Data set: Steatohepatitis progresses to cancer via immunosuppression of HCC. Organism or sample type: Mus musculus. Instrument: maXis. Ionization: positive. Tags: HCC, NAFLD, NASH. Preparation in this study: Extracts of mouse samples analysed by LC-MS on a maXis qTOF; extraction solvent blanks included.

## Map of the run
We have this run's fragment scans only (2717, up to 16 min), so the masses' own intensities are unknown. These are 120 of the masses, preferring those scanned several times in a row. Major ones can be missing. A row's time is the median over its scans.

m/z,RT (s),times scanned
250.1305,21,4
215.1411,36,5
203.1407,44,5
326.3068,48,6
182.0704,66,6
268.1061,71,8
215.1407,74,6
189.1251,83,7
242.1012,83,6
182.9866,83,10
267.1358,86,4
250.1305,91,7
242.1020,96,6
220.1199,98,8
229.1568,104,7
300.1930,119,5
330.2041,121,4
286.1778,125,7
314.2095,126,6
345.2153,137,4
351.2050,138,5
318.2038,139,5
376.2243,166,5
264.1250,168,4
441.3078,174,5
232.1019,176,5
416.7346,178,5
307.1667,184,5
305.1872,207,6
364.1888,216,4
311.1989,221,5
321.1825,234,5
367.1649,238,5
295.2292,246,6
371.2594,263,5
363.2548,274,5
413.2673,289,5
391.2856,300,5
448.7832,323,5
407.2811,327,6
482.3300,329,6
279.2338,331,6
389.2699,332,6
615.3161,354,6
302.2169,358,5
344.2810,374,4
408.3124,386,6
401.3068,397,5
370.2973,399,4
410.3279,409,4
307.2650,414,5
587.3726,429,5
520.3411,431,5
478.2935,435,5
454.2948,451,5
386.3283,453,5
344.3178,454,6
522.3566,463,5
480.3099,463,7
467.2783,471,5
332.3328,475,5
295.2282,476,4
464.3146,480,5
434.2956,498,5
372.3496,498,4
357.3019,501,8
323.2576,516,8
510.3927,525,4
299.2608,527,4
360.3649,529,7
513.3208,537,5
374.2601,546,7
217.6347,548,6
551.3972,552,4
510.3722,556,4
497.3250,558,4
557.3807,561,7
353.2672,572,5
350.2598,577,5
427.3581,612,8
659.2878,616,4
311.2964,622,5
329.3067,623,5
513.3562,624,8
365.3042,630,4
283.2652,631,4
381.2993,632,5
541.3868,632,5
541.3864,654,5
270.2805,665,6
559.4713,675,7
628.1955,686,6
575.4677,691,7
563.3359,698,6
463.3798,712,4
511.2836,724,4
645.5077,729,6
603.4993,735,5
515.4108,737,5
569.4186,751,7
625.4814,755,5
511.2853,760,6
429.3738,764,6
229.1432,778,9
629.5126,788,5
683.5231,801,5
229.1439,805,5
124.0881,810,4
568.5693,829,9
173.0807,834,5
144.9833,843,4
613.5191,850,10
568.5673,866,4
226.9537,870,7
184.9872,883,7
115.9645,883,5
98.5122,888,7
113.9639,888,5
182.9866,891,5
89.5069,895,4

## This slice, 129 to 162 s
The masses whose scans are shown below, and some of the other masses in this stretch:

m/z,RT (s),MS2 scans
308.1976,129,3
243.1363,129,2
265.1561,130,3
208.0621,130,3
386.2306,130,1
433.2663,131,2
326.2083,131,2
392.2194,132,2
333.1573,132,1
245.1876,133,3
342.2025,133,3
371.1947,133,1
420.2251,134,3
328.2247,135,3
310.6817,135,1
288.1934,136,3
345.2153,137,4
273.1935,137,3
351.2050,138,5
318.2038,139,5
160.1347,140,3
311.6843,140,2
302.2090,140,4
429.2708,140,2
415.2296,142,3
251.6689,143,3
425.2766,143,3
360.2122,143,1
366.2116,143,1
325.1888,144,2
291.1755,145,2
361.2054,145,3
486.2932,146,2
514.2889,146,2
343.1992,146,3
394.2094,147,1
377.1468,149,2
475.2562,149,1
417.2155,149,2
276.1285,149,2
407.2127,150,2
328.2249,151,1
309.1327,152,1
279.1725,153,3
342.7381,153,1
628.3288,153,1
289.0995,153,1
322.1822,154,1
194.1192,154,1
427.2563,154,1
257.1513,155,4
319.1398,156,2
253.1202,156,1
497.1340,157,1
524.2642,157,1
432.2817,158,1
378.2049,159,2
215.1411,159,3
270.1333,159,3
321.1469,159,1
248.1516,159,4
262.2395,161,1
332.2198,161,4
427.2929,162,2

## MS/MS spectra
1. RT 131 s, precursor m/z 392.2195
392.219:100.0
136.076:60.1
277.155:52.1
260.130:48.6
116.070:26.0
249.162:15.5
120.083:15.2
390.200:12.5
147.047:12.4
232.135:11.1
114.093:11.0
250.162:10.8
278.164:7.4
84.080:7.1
Tentatively Leu-Tyr-Pro, CC(C)CC(N)C(=O)NC(Cc1ccc(O)cc1)C(=O)N1CCCC1C(=O)O or a related isomer (C20H29N3O5, [M+H]+). Estimated probability 0.51. Likely class: Carboxylic acids and derivatives.
Assigned peaks: 392.219 C20H30N3O5+ precursor; 277.155 C15H21N2O3+; 260.130 C15H18NO3+; 250.162 C18H20N+; 249.162 C14H21N2O2+; 232.135 C14H18NO2+; 136.076 C8H10NO+; 116.070 C5H10NO2+; 114.093 C6H12NO+; 84.080 C5H10N+
Candidates for C20H29N3O5 [M+H]+, with the chance of each: 0.08 Leu-Tyr-Pro, CC(C)CC(N)C(=O)NC(Cc1ccc(O)cc1)C(=O)N1CCCC1C(=O)O; 0.05 Ile-Tyr-Pro, CCC(C)C(N)C(=O)NC(Cc1ccc(O)cc1)C(=O)N1CCCC1C(=O)O; 0.04 Tyr-Ile-Pro, CCC(C)C(NC(=O)C(N)Cc1ccc(O)cc1)C(=O)N1CCCC1C(=O)O; 0.04 Tyr-Leu-Pro, CC(C)CC(NC(=O)C(N)Cc1ccc(O)cc1)C(=O)N1CCCC1C(=O)O; 0.03 NCCCCCC(=O)NC(Cc1ccc(O)cc1)C(=O)N1CCCC1C(=O)O (in silico); 0.76 other

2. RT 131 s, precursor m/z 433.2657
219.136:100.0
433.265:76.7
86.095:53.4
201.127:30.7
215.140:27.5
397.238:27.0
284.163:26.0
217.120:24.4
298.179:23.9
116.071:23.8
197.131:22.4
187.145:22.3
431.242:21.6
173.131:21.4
By mass alone: 116.071 C5H10NO2+. Formula: undetermined. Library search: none.

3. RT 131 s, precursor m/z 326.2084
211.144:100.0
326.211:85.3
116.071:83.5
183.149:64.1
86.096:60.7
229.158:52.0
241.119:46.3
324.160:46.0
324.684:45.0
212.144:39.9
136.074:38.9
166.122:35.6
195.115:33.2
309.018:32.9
Ion C16H28N3O4+, likely [M+H]+ of C16H27N3O4; structure open. A better scan would help confirm this. Estimated probability 0.93.
Assigned peaks: 326.211 C16H28N3O4+ precursor; 241.119 C11H17N2O4+ (loss of C5H11N); 212.144 C15H18N+; 211.144 C11H19N2O2+; 195.115 C10H15N2O2+; 183.149 C10H19N2O+; 166.122 C10H16NO+; 116.071 C5H10NO2+; 86.096 C5H12N+
Candidates for C16H27N3O4 [M+H]+, with the chance of each: 0.08 Pro-Pro-Ile, CCC(C)C(NC(=O)C1CCCN1C(=O)C1CCCN1)C(=O)O; 0.03 Pro-Ile-Pro, CCC(C)C(NC(=O)C1CCCN1)C(=O)N1CCCC1C(=O)O; 0.89 other

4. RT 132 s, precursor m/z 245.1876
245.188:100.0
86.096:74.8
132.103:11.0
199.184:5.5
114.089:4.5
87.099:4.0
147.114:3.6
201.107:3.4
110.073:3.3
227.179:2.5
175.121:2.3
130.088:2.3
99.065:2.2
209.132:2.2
Ion C12H25N2O3+, likely [M+H]+ of C12H24N2O3; structure open. Estimated probability 0.84. Likely class: Carboxylic acids and derivatives. A better scan would help confirm this.
Assigned peaks: 245.188 C12H25N2O3+ precursor; 147.114 C6H15N2O2+ (loss of C6H10O); 132.103 C6H14NO2+; 86.096 C5H12N+
Candidates for C12H24N2O3 [M+H]+, with the chance of each: 0.15 Leucylleucine, CC(C)CC(N)C(=O)NC(CC(C)C)C(=O)O; 0.05 H-Leu-Ile-OH, CCC(C)C(NC(=O)C(N)CC(C)C)C(=O)O; 0.80 other

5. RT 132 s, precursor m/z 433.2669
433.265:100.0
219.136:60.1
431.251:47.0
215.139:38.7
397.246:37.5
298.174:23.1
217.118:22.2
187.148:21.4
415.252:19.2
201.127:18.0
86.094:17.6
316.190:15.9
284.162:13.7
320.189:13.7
Best ion formula, uncertain: C19H37N4O7+. Estimated probability 0.59.
Assigned peaks: 433.265 C19H37N4O7+ precursor; 397.246 C19H33N4O5+ (loss of 2 H2O); 320.189 C18H26NO4+; 316.190 C14H26N3O5+; 284.162 C13H22N3O4+; 219.136 C9H19N2O4+; 217.118 C9H17N2O4+; 215.139 C10H19N2O3+; 187.148 C14H19+

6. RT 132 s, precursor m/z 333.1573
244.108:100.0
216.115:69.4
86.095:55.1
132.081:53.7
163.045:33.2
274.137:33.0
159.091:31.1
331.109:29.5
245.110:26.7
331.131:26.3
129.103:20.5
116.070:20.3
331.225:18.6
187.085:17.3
Best ion formula, uncertain: C16H21N4O4+. Estimated probability 0.58.
Assigned peaks: 244.108 C13H14N3O2+ (loss of C3H7NO2); 216.115 C12H14N3O+; 159.091 C10H11N2+; 132.081 C9H10N+; 129.103 C6H13N2O+; 116.070 C5H10NO2+
Candidates for C16H20N4O4 [M+H]+, with the chance of each: 0.21 CC(NC(=O)C(Cc1c[nH]c2ccccc12)NC(=O)CN)C(=O)O; 0.05 CC(NC(=O)CNC(=O)C(N)Cc1c[nH]c2ccccc12)C(=O)O; 0.74 other

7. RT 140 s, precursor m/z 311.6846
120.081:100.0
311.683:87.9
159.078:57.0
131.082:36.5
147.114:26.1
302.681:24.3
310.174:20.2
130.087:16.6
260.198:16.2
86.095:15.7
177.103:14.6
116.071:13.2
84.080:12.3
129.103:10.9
Formula: undetermined. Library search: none.

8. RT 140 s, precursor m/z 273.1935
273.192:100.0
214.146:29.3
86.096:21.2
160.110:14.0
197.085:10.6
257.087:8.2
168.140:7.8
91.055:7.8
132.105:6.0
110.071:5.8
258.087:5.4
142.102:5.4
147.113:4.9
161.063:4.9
Ion C12H25N4O3+, likely [M+H]+ of C12H24N4O3; structure open. Estimated probability 0.93. Likely class: Carboxylic acids and derivatives. A better scan would help confirm this.
Assigned peaks: 273.192 C12H25N4O3+ precursor; 214.146 C11H20NO3+ (loss of CH5N3); 168.140 C10H18NO+; 160.110 C6H14N3O2+; 147.113 C6H15N2O2+; 110.071 C5H8N3+; 91.055 C7H7+; 86.096 C5H12N+
Candidates for C12H24N4O3 [M+H]+, with the chance of each: 0.11 CCC(C)C(NC(=O)CCCCNC(=N)N)C(=O)O (in silico); 0.07 CC(C)CC(NC(=O)CCCCNC(=N)N)C(=O)O (in silico); 0.82 other

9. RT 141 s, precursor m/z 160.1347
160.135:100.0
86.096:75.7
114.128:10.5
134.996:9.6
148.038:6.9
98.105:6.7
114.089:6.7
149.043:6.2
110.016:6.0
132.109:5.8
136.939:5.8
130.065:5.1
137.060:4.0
Best ion formula, uncertain: C8H18NO2+. Estimated probability 0.70.
Assigned peaks: 160.135 C8H18NO2+ precursor; 114.128 C7H16N+ (loss of CH2O2); 86.096 C5H12N+ (loss of C3H6O2)

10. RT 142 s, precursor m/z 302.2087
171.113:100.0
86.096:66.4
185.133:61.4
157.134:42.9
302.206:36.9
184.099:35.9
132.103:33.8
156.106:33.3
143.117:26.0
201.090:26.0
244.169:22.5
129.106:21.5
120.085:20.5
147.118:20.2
Ion C14H28N3O4+, likely [M+H]+ of C14H27N3O4; structure open. A better scan would help confirm this. Estimated probability 0.91.
Assigned peaks: 302.206 C14H28N3O4+ precursor; 201.090 C8H13N2O4+; 184.099 C9H14NO3+; 171.113 C8H15N2O2+; 157.134 C8H17N2O+; 147.118 C11H15+; 132.103 C6H14NO2+; 86.096 C5H12N+

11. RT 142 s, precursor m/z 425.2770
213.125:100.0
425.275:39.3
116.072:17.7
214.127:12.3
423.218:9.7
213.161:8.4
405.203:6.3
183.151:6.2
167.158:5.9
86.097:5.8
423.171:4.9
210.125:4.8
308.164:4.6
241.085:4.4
Best ion formula, uncertain: C21H37N4O5+. Estimated probability 0.57.
Assigned peaks: 425.275 C21H37N4O5+ precursor; 241.085 C10H13N2O5+; 213.161 C11H21N2O2+; 213.125 C10H17N2O3+; 210.125 C10H16N3O2+; 183.151 C10H19N2O+; 116.072 C5H10NO2+; 86.097 C5H12N+
Candidates for C21H36N4O5 [M+H]+, with the chance of each: 0.21 CC(C)CC(N)C(=O)NC(C(=O)N1CCCC1C(=O)N1CCCC1C(=O)O)C(C)C; 0.03 CC(C)CC(NC(=O)C(N)C(C)C)C(=O)N1CCCC1C(=O)N1CCCC1C(=O)O (in silico); 0.76 other

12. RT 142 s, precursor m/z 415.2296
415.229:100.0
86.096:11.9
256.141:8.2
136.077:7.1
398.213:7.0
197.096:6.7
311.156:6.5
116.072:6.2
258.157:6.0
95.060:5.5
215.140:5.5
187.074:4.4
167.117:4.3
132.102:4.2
By mass alone: 116.072 C5H10NO2+, 86.096 C5H12N+. Often a marker: 86.096 (leucine or isoleucine immonium); isomers are possible. Formula: undetermined. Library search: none.

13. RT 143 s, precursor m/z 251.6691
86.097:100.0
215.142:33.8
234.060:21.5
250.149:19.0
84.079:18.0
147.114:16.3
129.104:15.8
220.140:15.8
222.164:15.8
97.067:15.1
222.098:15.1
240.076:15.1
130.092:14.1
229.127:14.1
Formula: undetermined. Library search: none.

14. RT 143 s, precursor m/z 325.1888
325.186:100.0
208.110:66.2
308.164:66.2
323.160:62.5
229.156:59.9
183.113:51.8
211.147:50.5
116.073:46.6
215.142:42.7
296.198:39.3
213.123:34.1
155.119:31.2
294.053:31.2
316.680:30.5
Best ion formula, uncertain: C15H25N4O4+. This ion alone may not settle the call. Estimated probability 0.83.
Assigned peaks: 325.186 C15H25N4O4+ precursor; 308.164 C15H22N3O4+ (loss of NH3); 229.156 C11H21N2O3+ (loss of C4H4N2O); 215.142 C10H19N2O3+; 213.123 C10H17N2O3+; 211.147 C11H19N2O2+; 208.110 C10H14N3O2+; 183.113 C9H15N2O2+; 155.119 C8H15N2O+

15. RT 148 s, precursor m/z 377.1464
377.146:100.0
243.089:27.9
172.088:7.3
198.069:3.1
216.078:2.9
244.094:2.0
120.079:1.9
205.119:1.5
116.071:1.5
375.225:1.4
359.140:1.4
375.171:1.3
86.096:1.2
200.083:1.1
Riboflavin, Cc1cc2nc3c(=O)[nH]c(=O)nc-3n(CC(O)C(O)C(O)CO)c2cc1C; C17H20N4O6, [M+H]+. No standard was run. Estimated probability 0.91. Likely class: Pteridines and derivatives.
Assigned peaks: 377.146 C17H21N4O6+ precursor; 359.140 C17H19N4O5+ (loss of H2O); 216.078 C11H10N3O2+; 200.083 C11H10N3O+; 172.088 C10H10N3+; 116.071 C5H10NO2+; 86.096 C5H12N+
Candidates for C17H20N4O6 [M+H]+, with the chance of each: 0.91 Riboflavin, Cc1cc2nc3c(=O)[nH]c(=O)nc-3n(CC(O)C(O)C(O)CO)c2cc1C; 0.09 other

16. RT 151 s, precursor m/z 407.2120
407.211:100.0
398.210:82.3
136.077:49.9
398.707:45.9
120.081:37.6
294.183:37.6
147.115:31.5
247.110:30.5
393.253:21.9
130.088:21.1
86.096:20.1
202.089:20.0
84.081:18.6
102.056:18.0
By mass alone: 130.088 C6H12NO2+, 120.081 C8H10N+, 102.056 C4H8NO2+, 86.096 C5H12N+, 84.081 C5H10N+. Often a marker: 120.081 (phenylalanine immonium), 86.096 (leucine or isoleucine immonium), 84.081 (lysine or pipecolate immonium); isomers are possible. Formula: undetermined. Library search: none.

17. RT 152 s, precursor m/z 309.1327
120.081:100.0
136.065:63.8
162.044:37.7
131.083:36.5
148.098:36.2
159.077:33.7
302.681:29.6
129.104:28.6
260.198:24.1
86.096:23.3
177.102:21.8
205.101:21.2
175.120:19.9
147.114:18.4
Best ion formula, uncertain: C12H17N6O4+. A better scan would help confirm this. Estimated probability 0.59.
Assigned peaks: 159.077 C6H11N2O3+; 148.098 C6H14NO3+; 131.083 C5H11N2O2+; 129.104 C6H13N2O+; 120.081 C8H10N+; 86.096 C5H12N+

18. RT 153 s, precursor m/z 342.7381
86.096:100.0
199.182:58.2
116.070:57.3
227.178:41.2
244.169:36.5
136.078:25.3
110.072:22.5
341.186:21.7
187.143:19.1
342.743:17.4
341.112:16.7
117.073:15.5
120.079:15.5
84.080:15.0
By mass alone: 116.070 C5H10NO2+, 86.096 C5H12N+, 84.080 C5H10N+. Often a marker: 86.096 (leucine or isoleucine immonium), 84.080 (lysine or pipecolate immonium); isomers are possible. Formula: undetermined. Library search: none.

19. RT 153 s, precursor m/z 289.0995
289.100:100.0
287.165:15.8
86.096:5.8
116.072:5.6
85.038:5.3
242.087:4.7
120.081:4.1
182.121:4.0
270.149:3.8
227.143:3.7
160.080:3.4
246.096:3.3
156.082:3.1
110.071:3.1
Losses from the precursor: HNCO to 246.096. By mass alone: 156.082 C11H10N+, 116.072 C5H10NO2+, 86.096 C5H12N+. Often a marker: 86.096 (leucine or isoleucine immonium); isomers are possible. Formula: undetermined. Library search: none.

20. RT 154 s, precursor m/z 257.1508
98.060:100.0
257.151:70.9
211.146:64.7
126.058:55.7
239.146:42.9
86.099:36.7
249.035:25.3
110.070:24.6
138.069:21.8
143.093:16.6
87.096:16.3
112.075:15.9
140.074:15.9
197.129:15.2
Ion C12H21N2O4+, likely [M+H]+ of C12H20N2O4; structure open.

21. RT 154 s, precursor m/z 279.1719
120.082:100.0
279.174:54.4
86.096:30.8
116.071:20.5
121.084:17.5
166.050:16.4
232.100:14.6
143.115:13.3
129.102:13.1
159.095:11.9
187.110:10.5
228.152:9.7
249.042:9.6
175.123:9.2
Ion C15H23N2O3+, likely [M+H]+ of C15H22N2O3; structure open. Estimated probability 0.86. Likely class: Carboxylic acids and derivatives.
Assigned peaks: 279.174 C15H23N2O3+ precursor; 187.110 C8H15N2O3+ (loss of C7H8); 175.123 C11H15N2+; 166.050 C8H8NO3+; 129.102 C6H13N2O+; 120.082 C8H10N+; 116.071 C5H10NO2+; 86.096 C5H12N+

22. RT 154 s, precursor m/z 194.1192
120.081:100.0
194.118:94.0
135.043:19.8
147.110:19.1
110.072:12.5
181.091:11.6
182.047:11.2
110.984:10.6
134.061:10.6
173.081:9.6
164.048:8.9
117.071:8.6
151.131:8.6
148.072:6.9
Ion C11H16NO2+, likely [M+H]+ of C11H15NO2; structure open. Estimated probability 0.80.
Assigned peaks: 194.118 C11H16NO2+ precursor; 135.043 C8H7O2+ (loss of C3H9N); 134.061 C8H8NO+ (loss of C3H8O); 120.081 C8H10N+ (loss of C3H6O2); 117.071 C9H9+ (loss of C2H7NO2)

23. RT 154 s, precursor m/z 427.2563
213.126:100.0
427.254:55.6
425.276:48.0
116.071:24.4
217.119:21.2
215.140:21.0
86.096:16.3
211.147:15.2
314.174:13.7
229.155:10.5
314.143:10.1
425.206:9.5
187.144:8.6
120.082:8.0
Best ion formula, uncertain: C20H35N4O6+. This ion alone may not settle the call. Estimated probability 0.63.
Assigned peaks: 427.254 C20H35N4O6+ precursor; 314.174 C14H24N3O5+; 229.155 C11H21N2O3+; 217.119 C9H17N2O4+; 215.140 C10H19N2O3+; 213.126 C10H17N2O3+; 211.147 C11H19N2O2+; 187.144 C9H19N2O2+; 120.082 C8H10N+; 116.071 C5H10NO2+; 86.096 C5H12N+

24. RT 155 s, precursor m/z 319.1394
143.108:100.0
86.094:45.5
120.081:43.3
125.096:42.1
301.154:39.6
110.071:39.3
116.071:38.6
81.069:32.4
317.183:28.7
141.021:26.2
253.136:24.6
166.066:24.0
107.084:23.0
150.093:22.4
Losses from the precursor: C6H8O6 to 143.108. By mass alone: 150.093 C9H12NO+, 120.081 C8H10N+, 116.071 C5H10NO2+. Often a marker: 120.081 (phenylalanine immonium); isomers are possible. Formula: undetermined. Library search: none.

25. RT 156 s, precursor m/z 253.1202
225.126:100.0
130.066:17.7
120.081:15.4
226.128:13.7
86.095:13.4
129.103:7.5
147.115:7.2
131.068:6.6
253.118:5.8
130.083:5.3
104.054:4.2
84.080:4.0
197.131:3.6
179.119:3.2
Best ion formula, uncertain: C12H17N2O4+. A better scan would help confirm this. Estimated probability 0.68.
Assigned peaks: 253.118 C12H17N2O4+ precursor; 225.126 C11H17N2O3+ (loss of CO); 130.066 C9H8N+; 129.103 C6H13N2O+; 120.081 C8H10N+; 86.095 C5H12N+; 84.080 C5H10N+

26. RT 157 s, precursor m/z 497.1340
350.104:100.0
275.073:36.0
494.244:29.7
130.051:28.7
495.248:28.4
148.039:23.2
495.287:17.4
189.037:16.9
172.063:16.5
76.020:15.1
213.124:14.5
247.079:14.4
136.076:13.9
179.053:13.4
Ion C20H25N4O9S+, likely [M+H]+ of C20H24N4O9S; structure open. Estimated probability 0.75. Likely class: Carboxylic acids and derivatives. A better scan would help confirm this.
Assigned peaks: 350.104 C12H20N3O7S+; 213.124 C10H17N2O3+; 179.053 C10H11OS+; 172.063 C7H10NO4+; 136.076 C8H10NO+; 130.051 C5H8NO3+

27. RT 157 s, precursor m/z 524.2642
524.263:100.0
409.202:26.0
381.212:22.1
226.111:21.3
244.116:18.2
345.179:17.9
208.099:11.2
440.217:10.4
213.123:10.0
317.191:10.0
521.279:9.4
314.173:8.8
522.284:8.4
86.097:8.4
By mass alone: 86.097 C5H12N+. Often a marker: 86.097 (leucine or isoleucine immonium); isomers are possible. Formula: undetermined. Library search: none.

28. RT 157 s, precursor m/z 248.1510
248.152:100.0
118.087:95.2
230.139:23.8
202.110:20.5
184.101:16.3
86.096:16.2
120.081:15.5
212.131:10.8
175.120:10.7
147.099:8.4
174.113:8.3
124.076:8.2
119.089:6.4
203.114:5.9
Ion C11H22NO5+, likely [M+H]+ of C11H21NO5; structure open. A better scan would help confirm this. Estimated probability 0.74.
Assigned peaks: 248.152 C11H22NO5+ precursor; 230.139 C11H20NO4+ (loss of H2O); 212.131 C11H18NO3+ (loss of 2 H2O); 202.110 C9H16NO4+ (loss of C2H6O); 174.113 C8H16NO3+ (loss of C3H6O2); 124.076 C7H10NO+; 120.081 C8H10N+; 118.087 C5H12NO2+; 86.096 C5H12N+

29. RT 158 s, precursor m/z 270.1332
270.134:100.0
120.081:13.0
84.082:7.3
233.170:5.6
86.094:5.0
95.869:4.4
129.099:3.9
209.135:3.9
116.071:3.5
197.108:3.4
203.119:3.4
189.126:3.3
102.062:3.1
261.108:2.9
Elutes with scan 28, and together they fit one molecule, C11H21NO5, as [M+H]+ there and [M+Na]+ here. That would make the ion C11H21NNaO5+.

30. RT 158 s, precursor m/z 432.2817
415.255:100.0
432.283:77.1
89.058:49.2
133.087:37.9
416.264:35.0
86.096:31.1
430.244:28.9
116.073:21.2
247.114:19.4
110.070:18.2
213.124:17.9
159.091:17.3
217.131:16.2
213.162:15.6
The ion is C18H42NO10+. A better scan would help confirm this.

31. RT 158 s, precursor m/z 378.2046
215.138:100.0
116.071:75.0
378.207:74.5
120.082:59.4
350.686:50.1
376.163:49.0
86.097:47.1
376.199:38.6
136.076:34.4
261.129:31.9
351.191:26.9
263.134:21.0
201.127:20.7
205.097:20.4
Best ion formula, uncertain: C19H28N3O5+. This spectrum alone may not be enough to confirm it. Estimated probability 0.68.
Assigned peaks: 378.207 C19H28N3O5+ precursor; 351.191 C18H27N2O5+ (loss of HCN); 215.138 C10H19N2O3+; 205.097 C11H13N2O2+; 136.076 C8H10NO+; 120.082 C8H10N+; 116.071 C5H10NO2+; 86.097 C5H12N+
Candidates for C19H27N3O5 [M+H]+, with the chance of each: 0.46 Tyr-Pro-Val, CC(C)C(NC(=O)C1CCCN1C(=O)C(N)Cc1ccc(O)cc1)C(=O)O; 0.54 other

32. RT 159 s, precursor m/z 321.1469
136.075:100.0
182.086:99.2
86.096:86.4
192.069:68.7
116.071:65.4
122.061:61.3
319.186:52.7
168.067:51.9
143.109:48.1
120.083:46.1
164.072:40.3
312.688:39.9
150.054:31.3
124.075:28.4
Best ion formula, uncertain: C16H21N2O5+. This spectrum alone may not be enough to confirm it. Estimated probability 0.82.
Assigned peaks: 168.067 C8H10NO3+; 164.072 C9H10NO2+; 150.054 C8H8NO2+; 136.075 C8H10NO+; 124.075 C7H10NO+; 122.061 C7H8NO+; 120.083 C8H10N+; 116.071 C5H10NO2+; 86.096 C5H12N+

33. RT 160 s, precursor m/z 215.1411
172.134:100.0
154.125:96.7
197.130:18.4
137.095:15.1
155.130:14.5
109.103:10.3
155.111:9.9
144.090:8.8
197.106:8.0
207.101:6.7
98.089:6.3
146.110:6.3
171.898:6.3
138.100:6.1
Ion C10H19N2O3+, likely [M+H]+ of C10H18N2O3; structure open. Estimated probability 0.92.
Assigned peaks: 197.130 C10H17N2O2+ (loss of H2O); 172.134 C9H18NO2+ (loss of HNCO); 154.125 C9H16NO+ (loss of CH3NO2); 109.103 C8H13+
Candidates for C10H18N2O3 [M+H]+, with the chance of each: 0.24 Dethiobiotin, CC1NC(=O)NC1CCCCCC(=O)O; 0.76 other

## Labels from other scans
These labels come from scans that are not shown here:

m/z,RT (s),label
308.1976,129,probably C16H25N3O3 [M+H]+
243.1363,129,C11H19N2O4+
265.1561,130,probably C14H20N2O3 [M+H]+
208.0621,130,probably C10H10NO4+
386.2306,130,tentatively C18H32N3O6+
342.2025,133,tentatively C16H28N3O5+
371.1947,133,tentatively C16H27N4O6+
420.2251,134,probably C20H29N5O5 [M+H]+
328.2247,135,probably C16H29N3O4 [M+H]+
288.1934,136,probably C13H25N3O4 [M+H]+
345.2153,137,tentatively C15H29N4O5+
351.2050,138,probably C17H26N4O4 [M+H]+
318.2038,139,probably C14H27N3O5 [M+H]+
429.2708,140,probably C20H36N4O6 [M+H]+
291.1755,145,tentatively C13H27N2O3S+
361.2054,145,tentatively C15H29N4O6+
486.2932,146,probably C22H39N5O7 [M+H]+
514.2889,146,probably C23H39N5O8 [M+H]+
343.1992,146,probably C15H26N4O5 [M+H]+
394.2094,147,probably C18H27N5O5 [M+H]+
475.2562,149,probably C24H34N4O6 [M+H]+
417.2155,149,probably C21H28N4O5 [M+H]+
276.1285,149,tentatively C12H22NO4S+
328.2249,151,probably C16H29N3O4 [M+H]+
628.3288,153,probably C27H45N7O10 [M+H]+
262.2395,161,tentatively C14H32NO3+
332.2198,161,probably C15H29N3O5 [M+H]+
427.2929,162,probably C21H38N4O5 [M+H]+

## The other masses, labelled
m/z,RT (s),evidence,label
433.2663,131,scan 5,tentatively C19H37N4O7+
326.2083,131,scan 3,probably C16H27N3O4 [M+H]+
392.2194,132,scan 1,"tentatively Leu-Tyr-Pro or an isomer, C20H29N3O5 [M+H]+"
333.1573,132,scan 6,tentatively C16H21N4O4+
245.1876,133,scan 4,probably C12H24N2O3 [M+H]+
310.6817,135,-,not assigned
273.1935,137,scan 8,probably C12H24N4O3 [M+H]+
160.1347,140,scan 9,tentatively C8H18NO2+
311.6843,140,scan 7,not assigned
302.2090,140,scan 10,probably C14H27N3O4 [M+H]+
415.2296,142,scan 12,not assigned
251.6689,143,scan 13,not assigned
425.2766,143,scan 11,tentatively C21H37N4O5+
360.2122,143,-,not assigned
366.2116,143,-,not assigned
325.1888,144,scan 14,tentatively C15H25N4O4+
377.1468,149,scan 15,"Riboflavin, C17H20N4O6 [M+H]+"
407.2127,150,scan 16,not assigned
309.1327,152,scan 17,tentatively C12H17N6O4+
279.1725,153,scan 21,probably C15H22N2O3 [M+H]+
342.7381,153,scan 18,not assigned
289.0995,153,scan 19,not assigned
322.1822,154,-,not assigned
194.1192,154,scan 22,probably C11H15NO2 [M+H]+
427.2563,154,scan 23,tentatively C20H35N4O6+
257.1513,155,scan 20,probably C12H20N2O4 [M+H]+
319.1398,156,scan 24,not assigned
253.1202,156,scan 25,tentatively C12H17N2O4+
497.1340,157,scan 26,probably C20H24N4O9S [M+H]+
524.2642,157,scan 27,not assigned
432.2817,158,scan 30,probably C18H42NO10+
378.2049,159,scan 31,tentatively C19H28N3O5+
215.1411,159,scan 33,probably C10H18N2O3 [M+H]+
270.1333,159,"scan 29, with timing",probably [M+Na]+ of the molecule that gives 248.1516 (C11H21NO5)
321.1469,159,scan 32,tentatively C16H21N2O5+
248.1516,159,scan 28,probably C11H21NO5 [M+H]+

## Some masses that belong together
- At 159 s, 2 masses probably come from one molecule, C11H21NO5: 248.1516 [M+H]+ and 270.1333 [M+Na]+.